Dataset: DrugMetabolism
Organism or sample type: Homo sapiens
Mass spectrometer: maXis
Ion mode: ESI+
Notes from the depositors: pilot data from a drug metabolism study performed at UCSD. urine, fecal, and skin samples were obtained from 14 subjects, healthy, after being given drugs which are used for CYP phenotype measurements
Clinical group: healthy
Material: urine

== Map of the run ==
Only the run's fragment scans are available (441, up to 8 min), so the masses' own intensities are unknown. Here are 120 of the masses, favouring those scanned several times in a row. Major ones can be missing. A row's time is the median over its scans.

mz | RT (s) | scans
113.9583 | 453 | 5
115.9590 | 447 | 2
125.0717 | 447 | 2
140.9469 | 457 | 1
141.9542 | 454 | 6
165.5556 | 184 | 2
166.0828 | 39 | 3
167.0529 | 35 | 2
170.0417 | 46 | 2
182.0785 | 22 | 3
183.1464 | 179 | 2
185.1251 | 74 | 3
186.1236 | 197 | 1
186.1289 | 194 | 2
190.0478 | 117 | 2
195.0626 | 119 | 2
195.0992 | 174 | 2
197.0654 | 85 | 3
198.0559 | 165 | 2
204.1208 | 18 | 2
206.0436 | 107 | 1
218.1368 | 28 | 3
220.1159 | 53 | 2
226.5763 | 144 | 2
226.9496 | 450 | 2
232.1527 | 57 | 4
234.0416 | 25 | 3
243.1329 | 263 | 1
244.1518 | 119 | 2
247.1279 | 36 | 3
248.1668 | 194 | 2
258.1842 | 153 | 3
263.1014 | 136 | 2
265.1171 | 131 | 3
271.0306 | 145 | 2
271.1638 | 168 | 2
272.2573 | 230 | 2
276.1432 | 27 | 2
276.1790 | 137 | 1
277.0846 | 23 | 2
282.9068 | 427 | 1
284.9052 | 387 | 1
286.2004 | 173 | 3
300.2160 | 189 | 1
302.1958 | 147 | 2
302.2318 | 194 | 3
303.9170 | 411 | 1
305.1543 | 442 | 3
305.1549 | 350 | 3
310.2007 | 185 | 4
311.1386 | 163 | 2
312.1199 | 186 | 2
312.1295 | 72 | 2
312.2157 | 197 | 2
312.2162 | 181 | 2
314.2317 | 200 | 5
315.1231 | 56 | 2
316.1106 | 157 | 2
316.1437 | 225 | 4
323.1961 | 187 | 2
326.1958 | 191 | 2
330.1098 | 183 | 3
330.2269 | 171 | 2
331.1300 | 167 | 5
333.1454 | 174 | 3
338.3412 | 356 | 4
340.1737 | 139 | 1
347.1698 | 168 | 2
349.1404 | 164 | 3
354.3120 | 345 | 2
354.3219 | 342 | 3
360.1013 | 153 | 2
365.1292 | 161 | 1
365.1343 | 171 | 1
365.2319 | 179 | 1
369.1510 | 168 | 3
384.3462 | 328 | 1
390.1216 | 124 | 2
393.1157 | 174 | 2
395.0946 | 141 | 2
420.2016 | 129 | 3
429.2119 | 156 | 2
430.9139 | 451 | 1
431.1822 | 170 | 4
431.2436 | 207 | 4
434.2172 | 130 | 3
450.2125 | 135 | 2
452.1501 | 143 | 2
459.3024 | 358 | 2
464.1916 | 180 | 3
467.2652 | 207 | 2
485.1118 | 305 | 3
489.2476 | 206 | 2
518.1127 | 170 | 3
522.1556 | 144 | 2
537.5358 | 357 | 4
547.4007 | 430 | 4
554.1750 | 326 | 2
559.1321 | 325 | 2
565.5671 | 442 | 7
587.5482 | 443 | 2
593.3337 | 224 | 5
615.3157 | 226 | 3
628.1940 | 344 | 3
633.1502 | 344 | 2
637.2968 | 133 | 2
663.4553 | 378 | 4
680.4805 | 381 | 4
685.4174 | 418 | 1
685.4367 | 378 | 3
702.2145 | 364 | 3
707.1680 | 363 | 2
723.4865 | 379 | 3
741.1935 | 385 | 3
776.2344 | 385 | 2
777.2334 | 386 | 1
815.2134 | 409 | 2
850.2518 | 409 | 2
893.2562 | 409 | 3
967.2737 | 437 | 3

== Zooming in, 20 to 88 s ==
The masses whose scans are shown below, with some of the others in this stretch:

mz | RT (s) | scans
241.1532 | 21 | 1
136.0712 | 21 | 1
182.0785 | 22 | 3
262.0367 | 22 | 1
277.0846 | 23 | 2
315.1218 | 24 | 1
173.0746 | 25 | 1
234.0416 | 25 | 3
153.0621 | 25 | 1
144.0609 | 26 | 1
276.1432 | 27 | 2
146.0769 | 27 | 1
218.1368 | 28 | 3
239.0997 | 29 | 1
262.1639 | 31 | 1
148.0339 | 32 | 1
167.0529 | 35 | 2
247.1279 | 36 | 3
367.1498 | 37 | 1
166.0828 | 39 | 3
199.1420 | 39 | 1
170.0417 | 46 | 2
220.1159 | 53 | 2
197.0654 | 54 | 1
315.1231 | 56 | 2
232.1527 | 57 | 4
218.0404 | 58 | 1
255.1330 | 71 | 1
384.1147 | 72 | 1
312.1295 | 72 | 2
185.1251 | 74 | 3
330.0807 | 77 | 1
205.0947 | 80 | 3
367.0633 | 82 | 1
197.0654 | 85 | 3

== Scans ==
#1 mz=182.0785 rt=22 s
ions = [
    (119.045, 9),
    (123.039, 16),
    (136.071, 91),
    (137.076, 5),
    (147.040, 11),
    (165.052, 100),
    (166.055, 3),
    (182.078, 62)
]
Tentative composition C7H13NNaO3+. This scan alone may not settle the call. Confidence 0.75.
Fragment ions: 119.045 C6H8NaO+ (loss of CH5NO2); 136.071 C6H11NNaO+ (loss of CH2O2); 165.052 C7H10NaO3+ (loss of NH3); 182.078 C7H13NNaO3+ (precursor)

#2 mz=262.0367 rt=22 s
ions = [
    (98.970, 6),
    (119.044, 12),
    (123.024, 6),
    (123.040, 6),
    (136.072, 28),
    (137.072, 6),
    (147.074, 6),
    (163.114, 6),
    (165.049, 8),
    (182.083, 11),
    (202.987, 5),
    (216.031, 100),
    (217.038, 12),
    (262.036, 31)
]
Likely tyrosine O-sulfate, NC(Cc1ccc(OS(=O)(=O)O)cc1)C(=O)O (C9H11NO6S, [M+H]+). Confidence 0.70. Class: Carboxylic acids and derivatives.
Fragment ions: 216.031 C8H10NO4S+ (loss of CH2O2); 262.036 C9H12NO6S+ (precursor)
Structure candidates for C9H11NO6S [M+H]+, most likely first: tyrosine O-sulfate, NC(Cc1ccc(OS(=O)(=O)O)cc1)C(=O)O: 0.70; something else: 0.30

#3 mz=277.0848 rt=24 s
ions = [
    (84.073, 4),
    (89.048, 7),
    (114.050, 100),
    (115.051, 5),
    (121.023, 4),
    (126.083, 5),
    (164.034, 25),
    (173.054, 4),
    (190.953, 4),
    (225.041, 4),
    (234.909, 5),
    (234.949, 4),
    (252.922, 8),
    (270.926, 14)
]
Likely formula C10H16N2O5S ([M+H]+, ion C10H17N2O5S+). Confidence 0.77. Class: Carboxylic acids and derivatives. This scan alone may not settle the call.
Fragment ions: 164.034 C8H6NO3+; 173.054 C6H9N2O4+

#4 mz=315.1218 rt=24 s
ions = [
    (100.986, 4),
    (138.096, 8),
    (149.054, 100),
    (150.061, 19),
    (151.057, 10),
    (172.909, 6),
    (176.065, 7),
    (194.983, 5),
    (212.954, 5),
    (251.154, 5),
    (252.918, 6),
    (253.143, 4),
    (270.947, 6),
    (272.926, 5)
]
Tentative composition C18H19O5+. This scan alone may not settle the call. Some main peaks are unassigned, so the spectrum may be mixed.

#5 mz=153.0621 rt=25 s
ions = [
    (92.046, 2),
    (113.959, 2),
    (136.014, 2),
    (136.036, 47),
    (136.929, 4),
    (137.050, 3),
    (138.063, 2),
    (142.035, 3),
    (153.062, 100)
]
Tentative composition C5H10N2NaO2+. This scan alone may not settle the call. Confidence 0.79.
Fragment ions: 136.036 C5H7NNaO2+ (loss of NH3); 153.062 C5H10N2NaO2+ (precursor)

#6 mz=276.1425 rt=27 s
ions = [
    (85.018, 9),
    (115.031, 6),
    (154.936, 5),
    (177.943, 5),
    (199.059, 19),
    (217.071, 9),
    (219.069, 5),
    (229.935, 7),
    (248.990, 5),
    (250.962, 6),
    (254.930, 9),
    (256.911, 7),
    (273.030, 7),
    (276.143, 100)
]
Tentative composition C12H22NO6+. This scan alone may not settle the call.

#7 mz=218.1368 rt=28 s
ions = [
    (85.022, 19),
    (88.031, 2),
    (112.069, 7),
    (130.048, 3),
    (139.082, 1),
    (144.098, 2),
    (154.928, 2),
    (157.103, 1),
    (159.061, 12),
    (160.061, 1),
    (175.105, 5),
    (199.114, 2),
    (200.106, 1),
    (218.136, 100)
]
Composition C10H20NO4+; not identified further.

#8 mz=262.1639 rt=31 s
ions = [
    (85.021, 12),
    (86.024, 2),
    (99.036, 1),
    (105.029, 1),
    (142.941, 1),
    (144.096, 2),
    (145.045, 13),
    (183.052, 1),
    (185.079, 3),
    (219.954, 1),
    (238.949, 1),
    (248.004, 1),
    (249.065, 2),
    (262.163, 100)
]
Tentative composition C12H24NO5+.

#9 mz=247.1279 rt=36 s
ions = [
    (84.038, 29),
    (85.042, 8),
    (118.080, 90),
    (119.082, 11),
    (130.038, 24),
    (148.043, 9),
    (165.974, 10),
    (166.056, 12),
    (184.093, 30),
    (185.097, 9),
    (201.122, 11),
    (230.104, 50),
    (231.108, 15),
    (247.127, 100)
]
Composition C10H19N2O5+; not identified further. This scan alone may not settle the call.

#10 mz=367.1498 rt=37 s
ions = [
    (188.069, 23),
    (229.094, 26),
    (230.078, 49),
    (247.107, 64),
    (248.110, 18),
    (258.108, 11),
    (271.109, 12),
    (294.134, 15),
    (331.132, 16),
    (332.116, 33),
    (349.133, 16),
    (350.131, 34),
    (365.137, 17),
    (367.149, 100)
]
Likely Tryptophan 2-C-mannoside, NC(Cc1c(C2OC(CO)C(O)C(O)C2O)[nH]c2ccccc12)C(=O)O or a close isomer (C17H22N2O7, [M+H]+). Confidence 0.76.
Fragment ions: 188.069 C11H10NO2+; 247.107 C13H15N2O3+; 271.109 C15H15N2O3+; 294.134 C15H20NO5+ (loss of C2H3NO2); 367.149 C17H23N2O7+ (precursor)
Structure candidates for C17H22N2O7 [M+H]+, most likely first: Tryptophan 2-C-mannoside, NC(Cc1c(C2OC(CO)C(O)C(O)C2O)[nH]c2ccccc12)C(=O)O: 0.47; something else: 0.53

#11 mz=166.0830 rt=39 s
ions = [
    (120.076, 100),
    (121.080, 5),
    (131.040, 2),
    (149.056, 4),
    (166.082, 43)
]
Losses from the precursor: CH2O2 to 120.076. Ranked ion formulas (unconfirmed): C4H12N3O4+ 0.82. Top candidate: [M+H]+ of C4H11N3O4. Under C4H12N3O4+: fragment formulas: 149.056 C4H9N2O4+, 120.076 C3H10N3O2+. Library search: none.

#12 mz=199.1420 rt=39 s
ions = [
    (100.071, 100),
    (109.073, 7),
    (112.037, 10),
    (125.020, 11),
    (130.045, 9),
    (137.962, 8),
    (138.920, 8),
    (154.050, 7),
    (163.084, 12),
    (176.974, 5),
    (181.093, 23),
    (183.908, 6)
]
Tentative composition C10H19N2O2+. This ion alone may not settle the call. Some main peaks are unassigned, so the spectrum may be mixed.

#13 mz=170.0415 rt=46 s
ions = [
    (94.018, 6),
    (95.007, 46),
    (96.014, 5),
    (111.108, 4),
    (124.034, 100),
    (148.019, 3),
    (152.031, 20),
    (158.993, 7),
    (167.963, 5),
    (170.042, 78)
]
Losses from the precursor: H2O to 152.031. Ranked ion formulas (unconfirmed): C4H13NO2PS+ 0.20. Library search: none.

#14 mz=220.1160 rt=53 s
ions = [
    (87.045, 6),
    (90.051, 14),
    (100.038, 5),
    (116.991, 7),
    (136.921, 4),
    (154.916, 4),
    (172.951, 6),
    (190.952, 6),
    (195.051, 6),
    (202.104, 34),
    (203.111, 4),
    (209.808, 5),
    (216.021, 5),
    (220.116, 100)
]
Composition C9H18NO5+; not identified further. This scan alone may not settle the call.

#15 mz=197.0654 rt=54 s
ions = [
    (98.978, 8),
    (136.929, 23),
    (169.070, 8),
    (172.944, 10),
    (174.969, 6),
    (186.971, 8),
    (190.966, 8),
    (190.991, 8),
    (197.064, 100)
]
Composition C7H9N4O3+; not identified further. This scan alone may not settle the call.

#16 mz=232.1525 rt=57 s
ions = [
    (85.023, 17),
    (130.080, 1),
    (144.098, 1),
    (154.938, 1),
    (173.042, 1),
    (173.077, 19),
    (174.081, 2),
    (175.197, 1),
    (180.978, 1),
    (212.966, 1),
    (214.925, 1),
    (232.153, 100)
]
Composition C11H22NO4+; not identified further. This scan alone may not settle the call.

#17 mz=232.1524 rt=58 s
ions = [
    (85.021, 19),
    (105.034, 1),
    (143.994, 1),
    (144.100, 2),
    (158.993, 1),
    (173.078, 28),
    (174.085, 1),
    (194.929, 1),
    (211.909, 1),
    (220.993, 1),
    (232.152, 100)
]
Composition C11H22NO4+; not identified further.

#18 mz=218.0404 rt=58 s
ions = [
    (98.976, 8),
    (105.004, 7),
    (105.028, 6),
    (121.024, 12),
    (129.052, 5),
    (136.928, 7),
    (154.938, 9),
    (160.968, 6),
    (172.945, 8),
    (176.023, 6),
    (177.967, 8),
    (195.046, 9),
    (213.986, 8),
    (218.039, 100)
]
Composition C9H9NNaO4+; not identified further. This ion alone may not settle the call.

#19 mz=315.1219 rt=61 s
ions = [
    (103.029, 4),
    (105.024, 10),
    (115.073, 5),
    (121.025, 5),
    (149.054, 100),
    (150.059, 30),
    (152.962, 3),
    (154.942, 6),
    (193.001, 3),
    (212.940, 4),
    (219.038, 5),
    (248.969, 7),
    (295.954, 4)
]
Tentative composition C18H19O5+. This scan alone may not settle the call. Some main peaks are unassigned, so the spectrum may be mixed.

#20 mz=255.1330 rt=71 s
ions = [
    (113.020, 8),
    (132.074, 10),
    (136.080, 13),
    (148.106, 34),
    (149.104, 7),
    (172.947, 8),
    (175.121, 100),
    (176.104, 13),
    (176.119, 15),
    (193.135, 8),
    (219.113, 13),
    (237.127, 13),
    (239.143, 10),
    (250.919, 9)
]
Tentatively pyrraline, NC(CCCCn1c(C=O)ccc1CO)C(=O)O (C12H18N2O4, [M+H]+). Confidence 0.70.
Fragment ions: 175.121 C11H15N2+ (loss of CH4O4); 219.113 C12H15N2O2+ (loss of 2 H2O)
Structure candidates for C12H18N2O4 [M+H]+, most likely first: pyrraline, NC(CCCCn1c(C=O)ccc1CO)C(=O)O: 0.70; something else: 0.30

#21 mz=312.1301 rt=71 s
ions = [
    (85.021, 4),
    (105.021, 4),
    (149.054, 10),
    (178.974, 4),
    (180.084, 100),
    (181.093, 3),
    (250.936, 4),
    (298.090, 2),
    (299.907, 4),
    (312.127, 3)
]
Tentatively N2,N2-Dimethylguanosine, CN(C)c1nc2c(ncn2C2OC(CO)C(O)C2O)c(=O)[nH]1 or a related isomer (C12H17N5O5, [M+H]+). Confidence 0.55.
Structure candidates for C12H17N5O5 [M+H]+, most likely first: N2,N2-Dimethylguanosine, CN(C)c1nc2c(ncn2C2OC(CO)C(O)C2O)c(=O)[nH]1: 0.48; something else: 0.52

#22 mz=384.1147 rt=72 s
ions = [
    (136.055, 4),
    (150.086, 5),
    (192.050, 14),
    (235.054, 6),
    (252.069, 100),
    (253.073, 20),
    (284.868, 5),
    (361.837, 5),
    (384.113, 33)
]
Likely S-N6-succinyladenosine, O=C(O)CC(Nc1ncnc2c1ncn2C1OC(CO)C(O)C1O)C(=O)O (C14H17N5O8, [M+H]+). Confidence 0.75.
Fragment ions: 150.086 C4H12N3O3+; 235.054 C7H11N2O7+; 384.113 C14H18N5O8+ (precursor)
Structure candidates for C14H17N5O8 [M+H]+, most likely first: S-N6-succinyladenosine, O=C(O)CC(Nc1ncnc2c1ncn2C1OC(CO)C(O)C1O)C(=O)O: 0.75; something else: 0.25

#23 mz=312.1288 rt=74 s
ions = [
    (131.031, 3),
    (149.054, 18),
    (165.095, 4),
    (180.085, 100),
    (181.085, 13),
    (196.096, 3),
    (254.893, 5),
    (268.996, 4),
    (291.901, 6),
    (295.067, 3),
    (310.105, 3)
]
Tentatively N2,N2-Dimethylguanosine, CN(C)c1nc2c(ncn2C2OC(CO)C(O)C2O)c(=O)[nH]1 or a related isomer (C12H17N5O5, [M+H]+). Confidence 0.55.
Structure candidates for C12H17N5O5 [M+H]+, most likely first: N2,N2-Dimethylguanosine, CN(C)c1nc2c(ncn2C2OC(CO)C(O)C2O)c(=O)[nH]1: 0.48; something else: 0.52

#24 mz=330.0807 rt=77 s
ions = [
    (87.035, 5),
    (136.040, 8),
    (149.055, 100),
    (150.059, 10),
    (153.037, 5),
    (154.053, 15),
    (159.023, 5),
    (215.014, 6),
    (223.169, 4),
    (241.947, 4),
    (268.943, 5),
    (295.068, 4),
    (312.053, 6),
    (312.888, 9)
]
Tentative composition C13H16NO9+. This scan alone may not settle the call. Some main peaks are unassigned, so the spectrum may be mixed.

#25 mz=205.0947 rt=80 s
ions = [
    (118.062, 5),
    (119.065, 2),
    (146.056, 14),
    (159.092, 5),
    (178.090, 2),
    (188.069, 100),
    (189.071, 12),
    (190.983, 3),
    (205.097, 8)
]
Likely formula C11H12N2O2 ([M+H]+, ion C11H13N2O2+). This scan alone may not settle the call. Confidence 0.88.
Fragment ions: 159.092 C10H11N2+ (loss of CH2O2); 188.069 C11H10NO2+ (loss of NH3); 205.097 C11H13N2O2+ (precursor)
Structure candidates for C11H12N2O2 [M+H]+, most likely first: Tryptophan, NC(Cc1c[nH]c2ccccc12)C(=O)O: 0.33; 2-(1H-indol-3-ylmethylamino)acetic acid, O=C(O)CNCc1c[nH]c2ccccc12: 0.16; something else: 0.51

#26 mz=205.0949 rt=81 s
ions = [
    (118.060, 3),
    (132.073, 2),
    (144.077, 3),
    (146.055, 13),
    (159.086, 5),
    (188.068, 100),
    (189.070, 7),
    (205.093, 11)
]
Tentatively Tryptophan, NC(Cc1c[nH]c2ccccc12)C(=O)O (C11H12N2O2, [M+H]+). This scan alone may not settle the call. Confidence 0.63.
Fragment ions: 188.068 C11H10NO2+ (loss of NH3)
Structure candidates for C11H12N2O2 [M+H]+, most likely first: Tryptophan, NC(Cc1c[nH]c2ccccc12)C(=O)O: 0.63; something else: 0.37

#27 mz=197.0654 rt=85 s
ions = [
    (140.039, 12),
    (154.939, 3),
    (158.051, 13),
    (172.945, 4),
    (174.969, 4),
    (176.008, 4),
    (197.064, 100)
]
Tentative composition C7H9N4O3+. This scan alone may not settle the call.

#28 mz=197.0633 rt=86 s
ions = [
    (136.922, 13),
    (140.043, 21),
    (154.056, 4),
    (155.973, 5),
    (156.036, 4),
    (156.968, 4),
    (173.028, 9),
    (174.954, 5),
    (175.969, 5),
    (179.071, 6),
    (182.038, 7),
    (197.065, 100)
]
Losses from the precursor: HNCO to 154.056. By mass alone: 140.043 C5H6N3O2+. No confident formula. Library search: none.

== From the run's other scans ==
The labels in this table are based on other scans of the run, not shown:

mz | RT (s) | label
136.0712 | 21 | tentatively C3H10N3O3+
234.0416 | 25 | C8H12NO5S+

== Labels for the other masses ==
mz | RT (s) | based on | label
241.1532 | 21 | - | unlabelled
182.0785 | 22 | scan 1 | tentatively C7H13NNaO3+
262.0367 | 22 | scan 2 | likely tyrosine O-sulfate, C9H11NO6S [M+H]+
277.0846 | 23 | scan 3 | probably C10H16N2O5S [M+H]+
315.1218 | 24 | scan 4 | tentatively C18H19O5+ (the spectrum may be mixed)
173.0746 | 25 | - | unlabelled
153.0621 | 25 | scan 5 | tentatively C5H10N2NaO2+
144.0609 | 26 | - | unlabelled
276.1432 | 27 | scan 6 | tentatively C12H22NO6+
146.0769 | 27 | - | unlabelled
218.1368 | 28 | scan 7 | probably C10H20NO4+
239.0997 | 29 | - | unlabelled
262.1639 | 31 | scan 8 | tentatively C12H24NO5+
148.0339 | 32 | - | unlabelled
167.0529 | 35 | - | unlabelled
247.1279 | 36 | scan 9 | probably C10H19N2O5+
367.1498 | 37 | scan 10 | likely Tryptophan 2-C-mannoside or an isomer, C17H22N2O7 [M+H]+
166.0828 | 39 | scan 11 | unlabelled
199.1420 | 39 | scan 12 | tentatively C10H19N2O2+ (the spectrum may be mixed)
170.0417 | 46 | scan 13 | unlabelled
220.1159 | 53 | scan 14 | probably C9H18NO5+
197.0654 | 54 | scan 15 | probably C7H9N4O3+
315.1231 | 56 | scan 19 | tentatively C18H19O5+ (the spectrum may be mixed)
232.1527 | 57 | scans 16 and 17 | probably C11H22NO4+
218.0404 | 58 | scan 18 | probably C9H9NNaO4+
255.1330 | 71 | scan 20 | tentatively pyrraline, C12H18N2O4 [M+H]+
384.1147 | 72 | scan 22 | likely S-N6-succinyladenosine, C14H17N5O8 [M+H]+
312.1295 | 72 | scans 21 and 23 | tentatively N2,N2-Dimethylguanosine or an isomer, C12H17N5O5 [M+H]+
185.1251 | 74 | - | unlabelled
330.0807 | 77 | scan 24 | tentatively C13H16NO9+ (the spectrum may be mixed)
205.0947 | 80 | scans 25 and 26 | tentatively Tryptophan, C11H12N2O2 [M+H]+
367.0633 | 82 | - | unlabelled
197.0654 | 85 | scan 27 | tentatively C7H9N4O3+